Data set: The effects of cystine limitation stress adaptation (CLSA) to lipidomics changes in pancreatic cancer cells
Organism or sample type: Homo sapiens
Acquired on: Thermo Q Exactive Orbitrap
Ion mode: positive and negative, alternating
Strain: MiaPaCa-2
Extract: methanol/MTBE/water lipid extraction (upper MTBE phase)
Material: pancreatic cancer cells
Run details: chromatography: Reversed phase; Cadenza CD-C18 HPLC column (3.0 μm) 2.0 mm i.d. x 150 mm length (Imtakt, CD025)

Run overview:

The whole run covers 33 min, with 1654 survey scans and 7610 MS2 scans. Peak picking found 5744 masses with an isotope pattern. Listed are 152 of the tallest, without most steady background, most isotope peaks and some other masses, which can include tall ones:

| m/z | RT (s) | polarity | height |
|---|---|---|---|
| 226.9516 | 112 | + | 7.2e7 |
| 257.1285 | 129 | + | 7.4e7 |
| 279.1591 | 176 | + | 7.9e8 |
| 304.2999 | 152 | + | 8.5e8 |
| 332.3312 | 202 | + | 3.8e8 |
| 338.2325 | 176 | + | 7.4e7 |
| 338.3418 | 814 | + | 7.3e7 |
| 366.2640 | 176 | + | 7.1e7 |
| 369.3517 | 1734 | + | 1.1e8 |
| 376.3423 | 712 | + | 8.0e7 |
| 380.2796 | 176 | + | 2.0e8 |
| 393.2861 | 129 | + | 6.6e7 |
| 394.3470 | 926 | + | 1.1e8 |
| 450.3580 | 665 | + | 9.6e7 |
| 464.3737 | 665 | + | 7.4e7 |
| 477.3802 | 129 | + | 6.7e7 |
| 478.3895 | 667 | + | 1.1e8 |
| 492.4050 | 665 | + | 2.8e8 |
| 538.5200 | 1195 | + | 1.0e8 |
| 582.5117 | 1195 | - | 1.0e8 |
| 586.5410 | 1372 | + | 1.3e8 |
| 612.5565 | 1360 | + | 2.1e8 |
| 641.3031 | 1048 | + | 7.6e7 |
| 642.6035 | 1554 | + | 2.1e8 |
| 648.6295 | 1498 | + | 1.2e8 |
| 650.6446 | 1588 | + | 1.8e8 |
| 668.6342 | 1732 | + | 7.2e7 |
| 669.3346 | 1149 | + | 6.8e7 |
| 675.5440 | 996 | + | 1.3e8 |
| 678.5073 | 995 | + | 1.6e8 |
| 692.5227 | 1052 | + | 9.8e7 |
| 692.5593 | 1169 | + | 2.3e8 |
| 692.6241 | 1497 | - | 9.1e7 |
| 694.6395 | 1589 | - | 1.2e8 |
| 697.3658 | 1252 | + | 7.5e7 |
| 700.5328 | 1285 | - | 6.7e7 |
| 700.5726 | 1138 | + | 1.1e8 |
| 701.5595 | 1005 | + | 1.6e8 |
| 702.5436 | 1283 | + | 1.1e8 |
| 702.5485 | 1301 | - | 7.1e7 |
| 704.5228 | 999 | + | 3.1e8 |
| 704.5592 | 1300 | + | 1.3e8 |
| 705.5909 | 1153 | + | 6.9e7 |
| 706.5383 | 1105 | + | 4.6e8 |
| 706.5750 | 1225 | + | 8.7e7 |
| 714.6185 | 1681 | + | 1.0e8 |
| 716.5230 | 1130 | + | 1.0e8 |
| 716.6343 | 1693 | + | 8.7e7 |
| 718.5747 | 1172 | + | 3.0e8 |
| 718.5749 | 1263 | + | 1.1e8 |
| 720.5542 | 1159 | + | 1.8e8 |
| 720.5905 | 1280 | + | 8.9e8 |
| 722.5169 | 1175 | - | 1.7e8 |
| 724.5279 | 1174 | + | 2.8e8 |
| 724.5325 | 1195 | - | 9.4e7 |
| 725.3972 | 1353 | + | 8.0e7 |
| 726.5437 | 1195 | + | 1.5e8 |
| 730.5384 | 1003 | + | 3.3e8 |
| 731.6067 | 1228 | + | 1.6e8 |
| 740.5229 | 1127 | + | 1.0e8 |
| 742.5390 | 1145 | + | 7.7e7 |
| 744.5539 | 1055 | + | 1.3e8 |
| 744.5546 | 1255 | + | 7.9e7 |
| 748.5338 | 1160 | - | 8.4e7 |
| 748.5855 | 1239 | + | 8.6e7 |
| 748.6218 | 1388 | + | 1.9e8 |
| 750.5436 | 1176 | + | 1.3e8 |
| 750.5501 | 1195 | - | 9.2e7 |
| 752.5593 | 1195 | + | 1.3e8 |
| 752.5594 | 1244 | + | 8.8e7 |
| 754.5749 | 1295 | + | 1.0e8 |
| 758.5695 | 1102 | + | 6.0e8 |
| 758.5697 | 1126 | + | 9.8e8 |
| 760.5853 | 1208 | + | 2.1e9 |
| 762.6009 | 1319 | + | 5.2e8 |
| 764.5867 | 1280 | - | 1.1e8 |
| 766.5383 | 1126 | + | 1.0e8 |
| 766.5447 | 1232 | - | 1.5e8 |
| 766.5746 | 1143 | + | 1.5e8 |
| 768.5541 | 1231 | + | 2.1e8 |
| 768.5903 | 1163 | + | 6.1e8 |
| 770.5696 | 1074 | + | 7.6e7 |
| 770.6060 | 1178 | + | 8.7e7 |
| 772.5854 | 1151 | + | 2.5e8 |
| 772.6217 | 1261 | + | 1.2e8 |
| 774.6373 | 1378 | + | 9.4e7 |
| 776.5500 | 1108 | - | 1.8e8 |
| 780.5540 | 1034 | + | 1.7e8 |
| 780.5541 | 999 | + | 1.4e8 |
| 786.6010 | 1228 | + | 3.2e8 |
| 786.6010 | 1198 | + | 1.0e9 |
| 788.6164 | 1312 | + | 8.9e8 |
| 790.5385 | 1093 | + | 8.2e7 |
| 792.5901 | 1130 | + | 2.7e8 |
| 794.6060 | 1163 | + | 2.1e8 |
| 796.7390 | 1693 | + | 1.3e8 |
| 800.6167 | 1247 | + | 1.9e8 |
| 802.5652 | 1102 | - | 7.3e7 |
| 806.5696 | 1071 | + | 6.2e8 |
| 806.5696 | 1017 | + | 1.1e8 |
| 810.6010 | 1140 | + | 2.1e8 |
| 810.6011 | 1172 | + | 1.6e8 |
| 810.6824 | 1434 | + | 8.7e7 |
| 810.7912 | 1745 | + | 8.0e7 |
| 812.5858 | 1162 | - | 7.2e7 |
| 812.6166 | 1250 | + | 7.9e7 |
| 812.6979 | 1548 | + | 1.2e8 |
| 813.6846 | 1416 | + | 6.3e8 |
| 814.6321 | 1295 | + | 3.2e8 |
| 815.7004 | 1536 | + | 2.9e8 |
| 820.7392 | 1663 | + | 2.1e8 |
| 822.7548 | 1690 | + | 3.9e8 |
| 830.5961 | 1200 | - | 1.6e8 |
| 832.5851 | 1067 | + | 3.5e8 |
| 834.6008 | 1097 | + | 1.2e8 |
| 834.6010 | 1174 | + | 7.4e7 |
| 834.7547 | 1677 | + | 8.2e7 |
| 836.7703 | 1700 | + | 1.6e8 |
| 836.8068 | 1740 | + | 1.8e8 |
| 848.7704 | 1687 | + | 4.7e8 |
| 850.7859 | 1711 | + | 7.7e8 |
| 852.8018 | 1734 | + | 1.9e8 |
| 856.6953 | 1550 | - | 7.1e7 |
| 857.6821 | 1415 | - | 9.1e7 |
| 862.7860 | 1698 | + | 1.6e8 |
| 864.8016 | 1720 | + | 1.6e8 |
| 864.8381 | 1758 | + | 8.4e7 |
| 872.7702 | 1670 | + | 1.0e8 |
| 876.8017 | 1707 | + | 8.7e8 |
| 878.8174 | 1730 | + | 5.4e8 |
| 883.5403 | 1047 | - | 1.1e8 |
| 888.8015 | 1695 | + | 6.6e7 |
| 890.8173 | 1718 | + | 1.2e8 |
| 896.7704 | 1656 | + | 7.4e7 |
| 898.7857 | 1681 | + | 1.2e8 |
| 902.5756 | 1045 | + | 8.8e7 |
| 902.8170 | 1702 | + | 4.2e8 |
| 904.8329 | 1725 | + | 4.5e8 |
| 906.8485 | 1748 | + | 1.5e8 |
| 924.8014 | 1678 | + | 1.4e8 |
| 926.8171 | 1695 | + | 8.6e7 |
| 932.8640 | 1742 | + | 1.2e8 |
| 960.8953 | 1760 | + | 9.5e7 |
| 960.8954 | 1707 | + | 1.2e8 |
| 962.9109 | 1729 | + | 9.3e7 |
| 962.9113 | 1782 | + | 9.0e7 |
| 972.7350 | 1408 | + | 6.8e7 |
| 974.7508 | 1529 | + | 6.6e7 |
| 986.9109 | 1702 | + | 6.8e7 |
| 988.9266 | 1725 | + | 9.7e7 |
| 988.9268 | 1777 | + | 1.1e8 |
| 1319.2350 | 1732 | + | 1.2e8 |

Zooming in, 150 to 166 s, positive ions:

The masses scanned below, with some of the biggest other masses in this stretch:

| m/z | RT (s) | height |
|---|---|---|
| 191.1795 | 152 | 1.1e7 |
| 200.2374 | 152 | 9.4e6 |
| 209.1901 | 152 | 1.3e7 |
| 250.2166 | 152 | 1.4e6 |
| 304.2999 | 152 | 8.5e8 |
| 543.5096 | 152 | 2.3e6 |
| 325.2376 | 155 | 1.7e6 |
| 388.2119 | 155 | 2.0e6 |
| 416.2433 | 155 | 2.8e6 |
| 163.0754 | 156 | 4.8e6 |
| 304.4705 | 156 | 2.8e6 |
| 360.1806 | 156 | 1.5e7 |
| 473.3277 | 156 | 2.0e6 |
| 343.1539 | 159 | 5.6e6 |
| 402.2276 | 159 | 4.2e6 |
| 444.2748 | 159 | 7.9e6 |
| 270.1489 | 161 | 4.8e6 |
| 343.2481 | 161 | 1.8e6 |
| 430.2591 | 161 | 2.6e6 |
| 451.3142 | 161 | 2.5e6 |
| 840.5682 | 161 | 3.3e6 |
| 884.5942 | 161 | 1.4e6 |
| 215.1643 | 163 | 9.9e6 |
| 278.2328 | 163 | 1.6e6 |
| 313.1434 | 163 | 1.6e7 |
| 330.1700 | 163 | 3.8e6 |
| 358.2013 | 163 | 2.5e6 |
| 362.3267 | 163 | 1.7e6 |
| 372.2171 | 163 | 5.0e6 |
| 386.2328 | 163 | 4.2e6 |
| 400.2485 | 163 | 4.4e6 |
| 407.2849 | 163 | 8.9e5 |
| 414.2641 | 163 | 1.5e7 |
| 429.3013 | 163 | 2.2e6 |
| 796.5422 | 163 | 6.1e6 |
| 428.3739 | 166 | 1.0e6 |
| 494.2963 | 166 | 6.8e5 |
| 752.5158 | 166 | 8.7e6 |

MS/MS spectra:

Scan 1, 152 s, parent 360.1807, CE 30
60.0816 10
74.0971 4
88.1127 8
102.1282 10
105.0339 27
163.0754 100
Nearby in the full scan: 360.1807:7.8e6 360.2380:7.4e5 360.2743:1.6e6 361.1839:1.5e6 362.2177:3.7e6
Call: Composition C20H26NO5+; not identified further.
Assigned peaks: 105.0339: C7H5O+; 163.0754: C10H11O2+

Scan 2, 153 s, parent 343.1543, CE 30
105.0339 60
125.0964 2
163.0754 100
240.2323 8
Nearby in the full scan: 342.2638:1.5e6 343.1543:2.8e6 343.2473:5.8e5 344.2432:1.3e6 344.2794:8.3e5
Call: Composition C20H23O5+; not identified further.
Assigned peaks: 105.0339: C7H5O+; 163.0754: C10H11O2+

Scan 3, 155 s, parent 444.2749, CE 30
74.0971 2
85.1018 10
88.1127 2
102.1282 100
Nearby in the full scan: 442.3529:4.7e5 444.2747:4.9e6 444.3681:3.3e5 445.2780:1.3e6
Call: Ranked ion formulas (unconfirmed): C26H38NO5+, score 0.87. If C26H38NO5+: assigned product ions: 102.1282 C6H16N+, 85.1018 C6H13+.

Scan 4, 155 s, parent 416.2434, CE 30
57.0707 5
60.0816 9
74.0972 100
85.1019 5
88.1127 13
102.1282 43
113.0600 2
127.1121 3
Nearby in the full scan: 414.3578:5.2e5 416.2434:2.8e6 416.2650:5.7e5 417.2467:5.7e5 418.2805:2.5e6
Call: The ion is best explained as C24H34NO5+.
Assigned peaks: 57.0707: C4H9+; 60.0816: C3H10N+; 74.0972: C4H12N+; 85.1019: C6H13+; 88.1127: C5H14N+; 102.1282: C6H16N+

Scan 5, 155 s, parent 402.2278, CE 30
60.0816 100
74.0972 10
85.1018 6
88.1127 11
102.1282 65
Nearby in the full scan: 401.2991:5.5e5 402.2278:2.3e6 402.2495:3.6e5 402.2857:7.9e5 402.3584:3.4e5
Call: By mass alone: 102.1282 C6H16N+, 88.1127 C5H14N+, 85.1018 C6H13+, 74.0972 C4H12N+.

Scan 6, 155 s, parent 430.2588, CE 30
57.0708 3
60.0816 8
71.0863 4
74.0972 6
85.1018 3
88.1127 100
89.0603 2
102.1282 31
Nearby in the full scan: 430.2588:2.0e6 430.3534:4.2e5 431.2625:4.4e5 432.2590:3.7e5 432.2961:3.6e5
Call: Ranked ion formulas (unconfirmed): C25H36NO5+, score 0.88. If C25H36NO5+: fragment formulas: 102.1282 C6H16N+, 88.1127 C5H14N+, 74.0972 C4H12N+, 71.0863 C5H11+, 60.0816 C3H10N+.

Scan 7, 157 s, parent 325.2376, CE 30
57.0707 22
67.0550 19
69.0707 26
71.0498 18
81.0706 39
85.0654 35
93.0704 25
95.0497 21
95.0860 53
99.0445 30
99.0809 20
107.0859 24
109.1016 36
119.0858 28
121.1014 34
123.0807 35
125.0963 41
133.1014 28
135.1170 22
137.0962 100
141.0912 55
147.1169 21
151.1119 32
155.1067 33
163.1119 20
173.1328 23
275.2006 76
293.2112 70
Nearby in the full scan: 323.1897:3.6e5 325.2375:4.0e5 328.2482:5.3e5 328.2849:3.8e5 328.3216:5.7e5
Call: Composition C19H33O4+; not identified further.
Assigned peaks: 57.0707: C4H9+; 67.0550: C5H7+; 69.0707: C5H9+; 71.0498: C4H7O+; 81.0706: C6H9+; 85.0654: C5H9O+; 93.0704: C7H9+; 95.0497: C6H7O+; 95.0860: C7H11+; 99.0445: C5H7O2+; 99.0809: C6H11O+; 107.0859: C8H11+; 109.1016: C8H13+; 119.0858: C9H11+; 121.1014: C9H13+; 123.0807: C8H11O+; 125.0963: C8H13O+; 133.1014: C10H13+; 135.1170: C10H15+; 137.0962: C9H13O+; 141.0912: C8H13O2+; 147.1169: C11H15+; 151.1119: C10H15O+; 155.1067: C9H15O2+; 163.1119: C11H15O+; 173.1328: C13H17+; 275.2006: C18H27O2+; 293.2112: C18H29O3+ loss of CH4O

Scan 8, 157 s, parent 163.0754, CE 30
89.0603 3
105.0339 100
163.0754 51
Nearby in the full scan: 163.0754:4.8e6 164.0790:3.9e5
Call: Comes out with scan 1, whose fragments include this mass, so it may be a piece formed before the scan. Going by this scan only: C10H11O2+; most likely C10H10O2 as [M+H]+. No structure assigned.
Chance of each structure for C10H10O2 [M+H]+: Allyl benzoate, C=CCOC(=O)c1ccccc1, p=0.33; 1-hexa-1,3,5-triynoxybutan-2-ol, C#CC#CC#COCC(O)CC, p=0.10; 1-(7-methoxycyclohepta-1,3,4,6-tetraen-1-yl)ethanone, COC1=CC=C=CC=C1C(C)=O, p=0.06; something else, p=0.51
Assigned peaks: 105.0339: C7H5O+ loss of C3H6O; 163.0754: precursor

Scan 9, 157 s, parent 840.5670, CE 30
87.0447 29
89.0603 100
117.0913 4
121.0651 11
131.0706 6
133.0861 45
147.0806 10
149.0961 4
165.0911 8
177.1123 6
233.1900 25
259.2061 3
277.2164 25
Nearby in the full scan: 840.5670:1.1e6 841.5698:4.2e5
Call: C42H82NO15+; most likely C42H78O15 as [M+NH4]+. No structure assigned.
Assigned peaks: 87.0447: C4H7O2+; 89.0603: C4H9O2+; 121.0651: C8H9O+; 131.0706: C6H11O3+; 133.0861: C6H13O3+; 147.0806: C10H11O+; 165.0911: C10H13O2+; 177.1123: C8H17O4+; 233.1900: C16H25O+; 277.2164: C18H29O2+

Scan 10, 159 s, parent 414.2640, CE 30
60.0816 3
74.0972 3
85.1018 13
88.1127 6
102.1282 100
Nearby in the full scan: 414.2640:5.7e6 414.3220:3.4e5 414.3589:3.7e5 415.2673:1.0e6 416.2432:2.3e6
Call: Ranked ion formulas (unconfirmed): C25H36NO4+, score 0.87. If C25H36NO4+: peaks explained: 102.1282 C6H16N+, 88.1127 C5H14N+, 85.1018 C6H13+.

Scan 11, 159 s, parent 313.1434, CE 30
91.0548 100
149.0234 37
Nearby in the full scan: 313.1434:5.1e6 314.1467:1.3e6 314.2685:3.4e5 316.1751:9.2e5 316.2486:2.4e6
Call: Likely Benzyl butyl phthalate, CCCCOC(=O)c1ccccc1C(=O)OCc1ccccc1 or a close isomer (C19H20O4, [M+H]+).
Assigned peaks: 91.0548: C7H7+; 149.0234: C8H5O3+

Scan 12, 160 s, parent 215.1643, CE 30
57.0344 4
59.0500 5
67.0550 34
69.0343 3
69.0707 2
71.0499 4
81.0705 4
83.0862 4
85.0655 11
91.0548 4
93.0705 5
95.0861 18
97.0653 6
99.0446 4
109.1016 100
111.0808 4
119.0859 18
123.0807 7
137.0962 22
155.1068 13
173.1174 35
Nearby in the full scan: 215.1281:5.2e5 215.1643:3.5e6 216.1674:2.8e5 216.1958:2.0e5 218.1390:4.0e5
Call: C12H23O3+; most likely C12H22O3 as [M+H]+. No structure assigned.
Assigned peaks: 59.0500: C3H7O+; 67.0550: C5H7+; 85.0655: C5H9O+; 91.0548: C7H7+; 93.0705: C7H9+; 95.0861: C7H11+; 97.0653: C6H9O+; 109.1016: C8H13+; 119.0859: C9H11+; 137.0962: C9H13O+; 155.1068: C9H15O2+ loss of C3H8O; 173.1174: C9H17O3+ loss of C3H6

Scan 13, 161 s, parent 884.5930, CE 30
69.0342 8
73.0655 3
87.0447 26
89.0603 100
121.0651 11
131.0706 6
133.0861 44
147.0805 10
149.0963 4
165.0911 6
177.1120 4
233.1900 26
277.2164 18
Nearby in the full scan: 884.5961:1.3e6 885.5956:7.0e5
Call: Tentatively CC(C)(C)CC(C)(C)c1ccc(OCCOCCOCCOCCOCCOCCOCCOCCOCCOCCOCCOCCOCCOCCOCCO)cc1 (C44H82O16, [M+NH4]+).
Chance of each structure for C44H82O16 [M+NH4]+: CC(C)(C)CC(C)(C)c1ccc(OCCOCCOCCOCCOCCOCCOCCOCCOCCOCCOCCOCCOCCOCCOCCO)cc1, p=0.55; something else, p=0.45
Assigned peaks: 69.0342: C4H5O+; 87.0447: C4H7O2+; 89.0603: C4H9O2+; 121.0651: C8H9O+; 131.0706: C6H11O3+; 133.0861: C6H13O3+; 147.0805: C10H11O+; 149.0963: C10H13O+; 165.0911: C10H13O2+; 233.1900: C16H25O+; 277.2164: C18H29O2+

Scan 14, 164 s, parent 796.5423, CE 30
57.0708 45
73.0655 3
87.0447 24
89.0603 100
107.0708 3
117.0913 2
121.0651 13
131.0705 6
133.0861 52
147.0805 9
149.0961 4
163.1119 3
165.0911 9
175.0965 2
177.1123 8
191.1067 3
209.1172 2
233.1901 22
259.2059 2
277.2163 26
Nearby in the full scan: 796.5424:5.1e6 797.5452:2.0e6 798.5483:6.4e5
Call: C40H78NO14+; most likely C40H74O14 as [M+NH4]+. No structure assigned. Class: Benzene and substituted derivatives.
Chance of each structure for C40H74O14 [M+NH4]+: Triton X-100.13, CC(C)(C)CC(C)(C)c1ccc(OCCOCCOCCOCCOCCOCCOCCOCCOCCOCCOCCOCCOCCO)cc1, p=0.48; CCCCCCCCc1ccc(OCCOCCOCCOCCOCCOCCOCCOCCOCCOCCOCCOCCOCCO)cc1, p=0.15; something else, p=0.37
Assigned peaks: 57.0708: C4H9+; 87.0447: C4H7O2+; 89.0603: C4H9O2+; 121.0651: C8H9O+; 131.0705: C6H11O3+; 133.0861: C6H13O3+; 147.0805: C10H11O+; 149.0961: C10H13O+; 165.0911: C10H13O2+; 177.1123: C8H17O4+; 233.1901: C16H25O+; 277.2163: C18H29O2+

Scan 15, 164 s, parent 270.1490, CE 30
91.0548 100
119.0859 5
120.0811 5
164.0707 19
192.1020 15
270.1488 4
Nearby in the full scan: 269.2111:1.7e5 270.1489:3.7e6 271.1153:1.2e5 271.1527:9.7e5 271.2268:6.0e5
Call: C17H20NO2+; most likely C17H19NO2 as [M+H]+. No structure assigned.
Assigned peaks: 91.0548: C7H7+; 119.0859: C9H11+; 120.0811: C8H10N+; 164.0707: C9H10NO2+; 192.1020: C11H14NO2+ loss of C6H6; 270.1488: precursor

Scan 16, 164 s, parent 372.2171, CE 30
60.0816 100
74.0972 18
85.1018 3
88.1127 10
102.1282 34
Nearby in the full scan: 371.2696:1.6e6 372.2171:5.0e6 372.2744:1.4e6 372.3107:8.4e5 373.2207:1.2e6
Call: Tentative composition C22H30NO4+.

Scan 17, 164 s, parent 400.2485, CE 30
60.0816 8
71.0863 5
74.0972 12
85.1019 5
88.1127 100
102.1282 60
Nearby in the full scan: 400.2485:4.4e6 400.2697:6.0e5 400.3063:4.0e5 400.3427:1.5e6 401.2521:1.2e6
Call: Formula only (level 4): ion C24H34NO4+; adduct uncertain.
Assigned peaks: 60.0816: C3H10N+; 71.0863: C5H11+; 74.0972: C4H12N+; 85.1019: C6H13+; 88.1127: C5H14N+; 102.1282: C6H16N+

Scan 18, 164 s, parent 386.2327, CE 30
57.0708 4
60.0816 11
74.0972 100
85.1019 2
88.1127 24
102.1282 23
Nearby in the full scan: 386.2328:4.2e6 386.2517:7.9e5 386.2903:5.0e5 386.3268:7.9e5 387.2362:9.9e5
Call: Ranked ion formulas (unconfirmed): C23H32NO4+, score 0.87. If C23H32NO4+: assigned ions: 102.1282 C6H16N+, 88.1127 C5H14N+, 74.0972 C4H12N+, 60.0816 C3H10N+.

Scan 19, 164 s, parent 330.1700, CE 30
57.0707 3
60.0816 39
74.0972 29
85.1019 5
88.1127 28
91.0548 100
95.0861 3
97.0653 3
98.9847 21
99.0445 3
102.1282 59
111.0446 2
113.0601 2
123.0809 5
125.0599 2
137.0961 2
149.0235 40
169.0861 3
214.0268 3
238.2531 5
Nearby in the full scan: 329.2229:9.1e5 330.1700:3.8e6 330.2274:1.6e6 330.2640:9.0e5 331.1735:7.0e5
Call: Elutes with scan 11, and together they fit one molecule, C19H20O4, as [M+H]+ there and [M+NH4]+ here. The ion is then C19H24NO4+.
Assigned peaks: 85.1019: C6H13+; 91.0548: C7H7+; 123.0809: C8H11O+; 149.0235: C8H5O3+

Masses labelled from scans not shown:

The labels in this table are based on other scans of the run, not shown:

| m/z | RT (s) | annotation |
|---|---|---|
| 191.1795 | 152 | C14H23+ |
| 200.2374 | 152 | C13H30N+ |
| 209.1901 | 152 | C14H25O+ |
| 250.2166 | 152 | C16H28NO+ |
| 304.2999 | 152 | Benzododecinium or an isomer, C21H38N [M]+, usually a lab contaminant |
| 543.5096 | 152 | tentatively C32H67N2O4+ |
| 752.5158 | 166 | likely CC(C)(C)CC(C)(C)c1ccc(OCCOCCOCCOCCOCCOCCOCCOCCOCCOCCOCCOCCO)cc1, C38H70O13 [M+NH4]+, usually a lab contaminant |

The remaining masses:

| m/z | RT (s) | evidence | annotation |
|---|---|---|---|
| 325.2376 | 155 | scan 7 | C19H33O4+ |
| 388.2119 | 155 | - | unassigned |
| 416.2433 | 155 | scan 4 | C24H34NO5+ |
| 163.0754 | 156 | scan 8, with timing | C10H11O2+, probably an in-source fragment of the molecule that gives 360.1806 (C20H26NO5+) |
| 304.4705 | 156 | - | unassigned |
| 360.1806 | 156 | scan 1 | C20H26NO5+ |
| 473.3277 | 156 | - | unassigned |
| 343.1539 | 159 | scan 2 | C20H23O5+ |
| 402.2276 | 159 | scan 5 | unassigned |
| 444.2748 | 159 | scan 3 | unassigned |
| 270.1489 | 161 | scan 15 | probably C17H19NO2 [M+H]+ |
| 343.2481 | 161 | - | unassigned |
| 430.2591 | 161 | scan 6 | unassigned |
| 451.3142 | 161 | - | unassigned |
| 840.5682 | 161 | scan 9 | probably C42H78O15 [M+NH4]+ |
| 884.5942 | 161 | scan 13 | tentatively CC(C)(C)CC(C)(C)c1ccc(OCCOCCOCCOCCOCCOCCOCCOCCOCCOCCOCCOCCOCCOCCOCCO)cc1, C44H82O16 [M+NH4]+, usually a lab contaminant |
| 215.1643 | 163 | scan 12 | probably C12H22O3 [M+H]+ |
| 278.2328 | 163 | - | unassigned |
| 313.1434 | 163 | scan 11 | likely Benzyl butyl phthalate or an isomer, C19H20O4 [M+H]+, usually a lab contaminant |
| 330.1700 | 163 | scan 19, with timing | probably [M+NH4]+ of the molecule that gives 313.1434 (likely Benzyl butyl phthalate or an isomer), usually a lab contaminant |
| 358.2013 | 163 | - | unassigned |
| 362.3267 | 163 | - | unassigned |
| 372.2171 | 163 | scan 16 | tentatively C22H30NO4+ |
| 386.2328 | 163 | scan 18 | unassigned |
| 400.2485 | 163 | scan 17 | C24H34NO4+ |
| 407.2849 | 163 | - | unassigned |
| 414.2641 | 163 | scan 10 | unassigned |
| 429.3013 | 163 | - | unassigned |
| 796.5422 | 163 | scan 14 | probably C40H74O14 [M+NH4]+, in a PEG-type series, so probably a contaminant |
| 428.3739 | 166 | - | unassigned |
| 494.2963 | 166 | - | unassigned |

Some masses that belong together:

- At 163 s, 2 masses probably come from one molecule, likely Benzyl butyl phthalate or an isomer (C19H20O4), usually a lab contaminant: 313.1434 [M+H]+ and 330.1700 [M+NH4]+.